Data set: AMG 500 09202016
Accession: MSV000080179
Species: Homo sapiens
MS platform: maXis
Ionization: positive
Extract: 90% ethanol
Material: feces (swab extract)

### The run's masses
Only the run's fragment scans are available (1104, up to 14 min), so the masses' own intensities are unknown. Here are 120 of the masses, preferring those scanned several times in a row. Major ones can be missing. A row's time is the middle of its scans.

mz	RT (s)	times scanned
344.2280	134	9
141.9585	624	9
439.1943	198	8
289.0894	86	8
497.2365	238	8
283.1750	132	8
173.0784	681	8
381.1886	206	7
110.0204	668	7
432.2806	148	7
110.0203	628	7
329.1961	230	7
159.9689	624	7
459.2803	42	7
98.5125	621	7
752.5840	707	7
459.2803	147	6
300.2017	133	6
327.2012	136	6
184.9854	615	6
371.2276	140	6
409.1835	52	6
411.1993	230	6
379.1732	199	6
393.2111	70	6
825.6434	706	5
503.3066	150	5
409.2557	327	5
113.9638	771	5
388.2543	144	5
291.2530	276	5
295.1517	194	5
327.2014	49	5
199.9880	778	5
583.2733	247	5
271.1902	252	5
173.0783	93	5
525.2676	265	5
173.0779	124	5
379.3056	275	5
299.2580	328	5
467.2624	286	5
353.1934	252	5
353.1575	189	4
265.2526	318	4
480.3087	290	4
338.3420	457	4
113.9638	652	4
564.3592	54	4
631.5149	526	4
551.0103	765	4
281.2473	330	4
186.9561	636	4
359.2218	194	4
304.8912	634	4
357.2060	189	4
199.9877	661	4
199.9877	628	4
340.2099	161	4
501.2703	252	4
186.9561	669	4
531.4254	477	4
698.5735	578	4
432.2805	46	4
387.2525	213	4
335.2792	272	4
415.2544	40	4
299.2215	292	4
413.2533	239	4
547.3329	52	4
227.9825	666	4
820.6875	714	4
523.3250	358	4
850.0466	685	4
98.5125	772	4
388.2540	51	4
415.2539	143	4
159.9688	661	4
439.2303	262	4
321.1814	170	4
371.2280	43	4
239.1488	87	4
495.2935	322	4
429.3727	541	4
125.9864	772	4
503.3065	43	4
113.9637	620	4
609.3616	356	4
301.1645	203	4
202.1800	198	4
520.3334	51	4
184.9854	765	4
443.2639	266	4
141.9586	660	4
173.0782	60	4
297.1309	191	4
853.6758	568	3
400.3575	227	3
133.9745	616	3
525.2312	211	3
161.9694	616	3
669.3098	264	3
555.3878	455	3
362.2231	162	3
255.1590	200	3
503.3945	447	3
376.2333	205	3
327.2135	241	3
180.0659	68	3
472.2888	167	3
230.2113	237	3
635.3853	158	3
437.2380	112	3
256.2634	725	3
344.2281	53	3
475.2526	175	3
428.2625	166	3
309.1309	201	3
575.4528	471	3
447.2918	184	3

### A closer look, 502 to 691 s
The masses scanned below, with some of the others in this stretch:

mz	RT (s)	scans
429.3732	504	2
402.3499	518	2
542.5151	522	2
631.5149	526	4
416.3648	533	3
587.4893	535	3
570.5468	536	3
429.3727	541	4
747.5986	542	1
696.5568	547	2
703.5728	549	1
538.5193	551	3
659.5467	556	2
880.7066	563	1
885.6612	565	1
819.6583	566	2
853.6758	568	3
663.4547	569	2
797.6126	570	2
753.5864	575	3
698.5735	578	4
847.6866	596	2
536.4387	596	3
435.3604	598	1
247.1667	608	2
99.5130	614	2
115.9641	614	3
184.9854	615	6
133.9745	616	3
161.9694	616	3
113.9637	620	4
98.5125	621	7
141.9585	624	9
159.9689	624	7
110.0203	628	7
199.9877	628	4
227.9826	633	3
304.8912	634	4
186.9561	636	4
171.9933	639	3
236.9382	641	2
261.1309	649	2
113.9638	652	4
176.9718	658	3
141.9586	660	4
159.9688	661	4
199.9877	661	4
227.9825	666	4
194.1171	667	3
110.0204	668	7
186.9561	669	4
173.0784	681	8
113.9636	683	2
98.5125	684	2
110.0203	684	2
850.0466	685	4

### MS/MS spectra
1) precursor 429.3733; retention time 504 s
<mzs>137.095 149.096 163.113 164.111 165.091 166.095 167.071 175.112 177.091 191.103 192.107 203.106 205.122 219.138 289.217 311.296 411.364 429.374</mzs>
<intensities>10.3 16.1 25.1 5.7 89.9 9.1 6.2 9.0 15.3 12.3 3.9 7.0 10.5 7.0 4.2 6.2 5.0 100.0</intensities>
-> Composition C29H49O2+; not identified further. Confidence 0.98. Class: Prenol lipids.
Possible structures for C29H48O2 [M+H]+ (probability): Cc1c(C)c2c(c(C)c1O)CCC(C)(C=CCC(C)CCCC(C)CCCC(C)C)O2, p=0.26; not listed, p=0.74
Fragment ions: m/z 137.095 C9H13O+; m/z 149.096 C10H13O+; m/z 165.091 C10H13O2+; m/z 175.112 C12H15O+; m/z 177.091 C11H13O2+; m/z 203.106 C13H15O2+; m/z 205.122 C13H17O2+; m/z 219.138 C14H19O2+; m/z 429.374 precursor

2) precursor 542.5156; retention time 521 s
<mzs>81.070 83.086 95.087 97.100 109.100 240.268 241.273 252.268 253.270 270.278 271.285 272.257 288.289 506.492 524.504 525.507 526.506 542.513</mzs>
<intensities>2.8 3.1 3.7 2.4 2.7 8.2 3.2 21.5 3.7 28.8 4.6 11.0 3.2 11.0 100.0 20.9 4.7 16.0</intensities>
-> C33H68NO4+; most likely C33H67NO4 as [M+H]+. No structure assigned. Confidence 1.00. Class: Sphingolipids.
Fragment ions: m/z 252.268 C17H34N+; m/z 506.492 C33H64NO2+ (2 H2O lost); m/z 524.504 C33H66NO3+ (H2O lost); m/z 542.513 precursor

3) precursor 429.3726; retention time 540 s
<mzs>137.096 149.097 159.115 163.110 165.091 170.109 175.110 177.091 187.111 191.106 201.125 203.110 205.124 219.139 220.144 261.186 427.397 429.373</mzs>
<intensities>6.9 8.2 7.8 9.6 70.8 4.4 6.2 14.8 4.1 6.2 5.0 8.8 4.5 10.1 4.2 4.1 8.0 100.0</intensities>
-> Composition C29H49O2+; not identified further. Confidence 0.99.
Fragment ions: m/z 137.096 C9H13O+; m/z 149.097 C10H13O+; m/z 165.091 C10H13O2+; m/z 177.091 C11H13O2+; m/z 187.111 C13H15O+; m/z 191.106 C12H15O2+; m/z 219.139 C14H19O2+; m/z 261.186 C17H25O2+; m/z 429.373 precursor

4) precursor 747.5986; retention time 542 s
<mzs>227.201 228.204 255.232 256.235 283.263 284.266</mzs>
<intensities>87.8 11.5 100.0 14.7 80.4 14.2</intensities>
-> Likely CCCCCCCCCCCCCCCC(=O)OCCOCCOCCOCCOCCOCCOCCOC(=O)CCCCCCCCCCC or a close isomer (C42H82O10, [M+H]+). Confidence 0.72.
Fragment ions: m/z 227.201 C14H27O2+; m/z 255.232 C16H31O2+; m/z 283.263 C18H35O2+

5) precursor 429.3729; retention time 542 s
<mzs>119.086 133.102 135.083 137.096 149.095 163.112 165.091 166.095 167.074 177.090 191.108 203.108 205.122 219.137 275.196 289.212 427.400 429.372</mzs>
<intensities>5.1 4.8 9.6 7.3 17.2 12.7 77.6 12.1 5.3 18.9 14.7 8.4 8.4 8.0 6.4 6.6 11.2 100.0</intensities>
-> Composition C29H49O2+; not identified further. Confidence 1.00.
Fragment ions: m/z 119.086 C9H11+; m/z 133.102 C10H13+; m/z 137.096 C9H13O+; m/z 163.112 C11H15O+; m/z 165.091 C10H13O2+; m/z 177.090 C11H13O2+; m/z 203.108 C13H15O2+; m/z 205.122 C13H17O2+; m/z 429.372 precursor

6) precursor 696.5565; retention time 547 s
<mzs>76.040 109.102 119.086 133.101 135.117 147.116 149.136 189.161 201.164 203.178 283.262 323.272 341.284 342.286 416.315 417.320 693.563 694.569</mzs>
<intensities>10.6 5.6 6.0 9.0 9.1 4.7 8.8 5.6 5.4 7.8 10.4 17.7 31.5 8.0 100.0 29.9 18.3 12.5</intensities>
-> Tentatively CCCCCC=CCC=CCCCCCCCC(=O)OC1CCC2(C)C(CCC3C2CCC2(C)C(C(C)CCC(=O)NCC(=O)O)CCC32)C1 or a related isomer (C44H73NO5, [M+H]+). Confidence 0.56.
Fragment ions: m/z 76.040 C2H6NO2+; m/z 109.102 C8H13+; m/z 119.086 C9H11+; m/z 133.101 C10H13+; m/z 135.117 C10H15+; m/z 147.116 C11H15+; m/z 201.164 C15H21+; m/z 341.284 C24H37O+; m/z 416.315 C26H42NO3+

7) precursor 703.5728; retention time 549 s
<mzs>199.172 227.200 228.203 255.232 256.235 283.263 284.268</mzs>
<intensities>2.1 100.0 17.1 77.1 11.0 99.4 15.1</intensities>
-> Likely CCCCCCCCCCCCCCCC(=O)OCCOCCOCCOCCOCCOCCOC(=O)CCCCCCCCCCC or a close isomer (C40H78O9, [M+H]+). Confidence 0.72.
Fragment ions: m/z 227.200 C14H27O2+; m/z 255.232 C16H31O2+; m/z 283.263 C18H35O2+

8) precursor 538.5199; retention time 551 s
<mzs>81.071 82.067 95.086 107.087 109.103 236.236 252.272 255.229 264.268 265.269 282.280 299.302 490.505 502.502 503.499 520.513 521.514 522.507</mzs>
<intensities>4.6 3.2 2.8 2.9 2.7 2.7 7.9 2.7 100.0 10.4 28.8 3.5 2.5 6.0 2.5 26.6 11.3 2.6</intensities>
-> Lipid: Cer 18:1;O2/16:0 (C34H67NO3, [M+H]+). Double-bond positions are not determined.
Fragment ions: m/z 81.071 C6H9+; m/z 264.268 C18H34N+; m/z 282.280 C18H36NO+

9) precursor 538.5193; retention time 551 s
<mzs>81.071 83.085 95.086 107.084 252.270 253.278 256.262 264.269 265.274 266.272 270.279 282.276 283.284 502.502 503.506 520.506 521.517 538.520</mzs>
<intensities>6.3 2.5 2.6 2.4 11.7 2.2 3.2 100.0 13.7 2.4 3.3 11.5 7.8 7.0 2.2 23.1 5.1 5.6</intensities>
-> [M+H]+ of Cer 18:1;O2/16:0, C34H67NO3; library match, given at the level the spectrum supports. Double-bond positions are not determined.
Fragment ions: m/z 252.270 C17H34N+; m/z 264.269 C18H34N+; m/z 538.520 precursor

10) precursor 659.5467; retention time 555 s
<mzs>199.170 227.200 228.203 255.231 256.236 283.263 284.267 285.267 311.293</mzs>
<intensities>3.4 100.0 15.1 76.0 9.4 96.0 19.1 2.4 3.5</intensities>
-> Likely CCCCCCCCCCCCCCCC(=O)OCCOCCOCCOCCOCCOC(=O)CCCCCCCCCCC or a close isomer (C38H74O8, [M+H]+). Confidence 0.72.
Fragment ions: m/z 227.200 C14H27O2+; m/z 255.231 C16H31O2+; m/z 283.263 C18H35O2+

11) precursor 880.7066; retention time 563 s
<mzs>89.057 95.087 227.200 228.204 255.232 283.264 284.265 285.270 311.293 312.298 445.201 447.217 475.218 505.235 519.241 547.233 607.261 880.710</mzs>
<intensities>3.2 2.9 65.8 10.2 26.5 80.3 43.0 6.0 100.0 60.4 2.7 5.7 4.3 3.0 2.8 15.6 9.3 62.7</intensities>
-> Best ion formula, uncertain: C48H98NO12+.

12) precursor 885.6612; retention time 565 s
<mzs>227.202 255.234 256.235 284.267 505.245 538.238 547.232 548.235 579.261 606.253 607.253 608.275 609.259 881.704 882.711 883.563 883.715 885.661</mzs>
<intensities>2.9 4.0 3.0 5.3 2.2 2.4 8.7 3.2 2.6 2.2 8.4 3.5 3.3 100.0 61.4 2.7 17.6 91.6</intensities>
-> Best ion formula, uncertain: C48H94NaO12+. This ion alone may not settle the call. Some main peaks are unassigned, so the spectrum may be mixed.

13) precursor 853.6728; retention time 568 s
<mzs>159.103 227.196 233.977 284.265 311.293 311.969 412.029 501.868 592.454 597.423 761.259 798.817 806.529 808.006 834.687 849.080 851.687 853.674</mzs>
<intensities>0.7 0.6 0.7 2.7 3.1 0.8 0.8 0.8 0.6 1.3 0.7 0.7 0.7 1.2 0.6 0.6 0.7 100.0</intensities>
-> Best ion formula, uncertain: C48H94NaO10+. This ion alone may not settle the call.

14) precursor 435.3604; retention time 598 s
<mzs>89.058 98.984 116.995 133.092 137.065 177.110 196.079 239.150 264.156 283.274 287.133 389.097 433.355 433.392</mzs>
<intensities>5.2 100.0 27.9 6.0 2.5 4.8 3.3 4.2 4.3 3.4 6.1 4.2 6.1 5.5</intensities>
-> Tentatively Tris(2-ethylhexyl)phosphate, CCCCC(CC)COP(=O)(OCC(CC)CCCC)OCC(CC)CCCC or a related isomer (C24H51O4P, [M+H]+). Confidence 0.60.
Possible structures for C24H51O4P [M+H]+ (probability): Tris(2-ethylhexyl)phosphate, CCCCC(CC)COP(=O)(OCC(CC)CCCC)OCC(CC)CCCC, p=0.39; didodecyl hydrogen phosphate, CCCCCCCCCCCCOP(=O)(O)OCCCCCCCCCCCC, p=0.04; trioctyl phosphate, CCCCCCCCOP(=O)(OCCCCCCCC)OCCCCCCCC, p=0.03; not listed, p=0.54
Fragment ions: m/z 98.984 H4O4P+

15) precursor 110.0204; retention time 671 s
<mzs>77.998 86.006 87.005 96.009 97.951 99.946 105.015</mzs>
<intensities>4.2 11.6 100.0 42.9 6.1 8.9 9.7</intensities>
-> Likely inorganic or metal-containing ion. This scan alone may not settle the call. Confidence 0.90.

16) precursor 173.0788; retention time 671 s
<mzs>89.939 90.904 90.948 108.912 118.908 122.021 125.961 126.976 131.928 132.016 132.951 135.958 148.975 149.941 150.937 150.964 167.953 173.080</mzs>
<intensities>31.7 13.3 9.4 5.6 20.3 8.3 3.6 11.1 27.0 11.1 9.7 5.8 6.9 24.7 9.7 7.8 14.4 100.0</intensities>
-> Likely inorganic or metal-containing ion. This scan alone may not settle the call. Confidence 0.78.

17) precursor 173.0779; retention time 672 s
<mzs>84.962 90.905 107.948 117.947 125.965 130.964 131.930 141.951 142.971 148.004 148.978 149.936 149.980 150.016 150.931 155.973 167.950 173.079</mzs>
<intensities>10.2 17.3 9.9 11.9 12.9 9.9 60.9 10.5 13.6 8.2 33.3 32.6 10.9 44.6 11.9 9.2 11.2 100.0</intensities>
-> Likely inorganic or metal-containing ion. This scan alone may not settle the call. Confidence 0.76.

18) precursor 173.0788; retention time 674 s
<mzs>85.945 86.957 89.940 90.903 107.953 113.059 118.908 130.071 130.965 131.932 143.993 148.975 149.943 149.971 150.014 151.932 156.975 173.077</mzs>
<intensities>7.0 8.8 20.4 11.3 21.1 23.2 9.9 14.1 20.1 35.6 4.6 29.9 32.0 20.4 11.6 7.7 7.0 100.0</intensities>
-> Likely inorganic or metal-containing ion. This scan alone may not settle the call. Confidence 0.78.

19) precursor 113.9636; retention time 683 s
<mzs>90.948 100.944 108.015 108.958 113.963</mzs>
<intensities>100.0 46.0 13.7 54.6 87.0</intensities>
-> Likely inorganic or metal-containing ion. Confidence 0.80.

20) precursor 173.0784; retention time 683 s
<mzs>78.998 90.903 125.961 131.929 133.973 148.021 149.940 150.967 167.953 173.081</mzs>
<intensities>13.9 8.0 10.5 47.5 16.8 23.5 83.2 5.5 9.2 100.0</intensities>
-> Likely inorganic or metal-containing ion. This scan alone may not settle the call. Confidence 0.78.

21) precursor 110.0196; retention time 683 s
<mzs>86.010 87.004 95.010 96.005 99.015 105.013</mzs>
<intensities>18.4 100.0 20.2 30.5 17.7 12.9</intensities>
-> Likely inorganic or metal-containing ion. This scan alone may not settle the call. Confidence 0.80.

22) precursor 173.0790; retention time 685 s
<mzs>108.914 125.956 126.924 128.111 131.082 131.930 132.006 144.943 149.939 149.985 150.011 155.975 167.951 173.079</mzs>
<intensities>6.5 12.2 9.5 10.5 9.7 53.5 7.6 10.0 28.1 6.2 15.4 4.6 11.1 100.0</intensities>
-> Likely inorganic or metal-containing ion. This scan alone may not settle the call. Confidence 0.75.

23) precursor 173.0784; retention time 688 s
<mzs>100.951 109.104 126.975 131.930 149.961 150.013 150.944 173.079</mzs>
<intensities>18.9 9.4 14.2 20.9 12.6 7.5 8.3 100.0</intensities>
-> Likely inorganic or metal-containing ion. This scan alone may not settle the call. Confidence 0.78.

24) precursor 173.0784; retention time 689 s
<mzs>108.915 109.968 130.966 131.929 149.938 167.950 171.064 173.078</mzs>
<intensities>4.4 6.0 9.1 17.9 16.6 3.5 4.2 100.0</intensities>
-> Likely inorganic or metal-containing ion. Confidence 0.80.

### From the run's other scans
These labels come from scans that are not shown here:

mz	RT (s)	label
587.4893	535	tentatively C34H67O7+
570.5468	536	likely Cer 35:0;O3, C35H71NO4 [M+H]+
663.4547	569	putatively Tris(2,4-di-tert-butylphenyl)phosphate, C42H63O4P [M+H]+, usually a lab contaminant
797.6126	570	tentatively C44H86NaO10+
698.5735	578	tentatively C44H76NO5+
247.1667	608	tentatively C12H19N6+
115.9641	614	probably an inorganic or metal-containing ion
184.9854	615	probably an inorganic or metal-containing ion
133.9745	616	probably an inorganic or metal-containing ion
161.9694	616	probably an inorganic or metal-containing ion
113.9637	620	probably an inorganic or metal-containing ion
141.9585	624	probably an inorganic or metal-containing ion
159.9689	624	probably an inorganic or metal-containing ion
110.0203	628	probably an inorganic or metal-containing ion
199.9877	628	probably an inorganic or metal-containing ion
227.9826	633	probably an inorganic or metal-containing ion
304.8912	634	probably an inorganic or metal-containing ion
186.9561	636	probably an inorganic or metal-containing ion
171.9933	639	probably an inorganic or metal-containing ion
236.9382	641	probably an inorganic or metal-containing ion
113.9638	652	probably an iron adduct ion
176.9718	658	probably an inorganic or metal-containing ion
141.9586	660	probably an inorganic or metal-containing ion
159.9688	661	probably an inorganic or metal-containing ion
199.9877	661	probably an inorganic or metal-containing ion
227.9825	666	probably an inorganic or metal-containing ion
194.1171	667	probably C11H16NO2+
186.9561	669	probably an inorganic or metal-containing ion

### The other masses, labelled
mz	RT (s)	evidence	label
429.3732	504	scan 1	C29H49O2+
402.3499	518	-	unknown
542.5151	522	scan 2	probably C33H67NO4 [M+H]+
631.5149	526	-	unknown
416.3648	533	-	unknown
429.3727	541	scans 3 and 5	C29H49O2+
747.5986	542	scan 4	likely CCCCCCCCCCCCCCCC(=O)OCCOCCOCCOCCOCCOCCOCCOC(=O)CCCCCCCCCCC or an isomer, C42H82O10 [M+H]+, usually a lab contaminant
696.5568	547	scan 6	tentatively CCCCCC=CCC=CCCCCCCCC(=O)OC1CCC2(C)C(CCC3C2CCC2(C)C(C(C)CCC(=O)NCC(=O)O)CCC32)C1 or an isomer, C44H73NO5 [M+H]+
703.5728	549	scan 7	likely CCCCCCCCCCCCCCCC(=O)OCCOCCOCCOCCOCCOCCOC(=O)CCCCCCCCCCC or an isomer, C40H78O9 [M+H]+, usually a lab contaminant
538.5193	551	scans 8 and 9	Cer 18:1;O2/16:0, C34H67NO3 [M+H]+
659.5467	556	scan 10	likely CCCCCCCCCCCCCCCC(=O)OCCOCCOCCOCCOCCOC(=O)CCCCCCCCCCC or an isomer, C38H74O8 [M+H]+, usually a lab contaminant
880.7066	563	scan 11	tentatively C48H98NO12+
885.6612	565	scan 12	tentatively C48H94NaO12+ (the spectrum may be mixed)
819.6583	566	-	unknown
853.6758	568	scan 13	tentatively C48H94NaO10+
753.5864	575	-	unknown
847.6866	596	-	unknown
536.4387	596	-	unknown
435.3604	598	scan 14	tentatively Tris(2-ethylhexyl)phosphate or an isomer, C24H51O4P [M+H]+, usually a lab contaminant
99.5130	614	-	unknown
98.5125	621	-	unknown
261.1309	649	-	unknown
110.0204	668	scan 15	probably an inorganic or metal-containing ion
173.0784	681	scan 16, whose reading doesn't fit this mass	unknown
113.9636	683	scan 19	probably an inorganic or metal-containing ion
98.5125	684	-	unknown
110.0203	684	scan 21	probably an inorganic or metal-containing ion
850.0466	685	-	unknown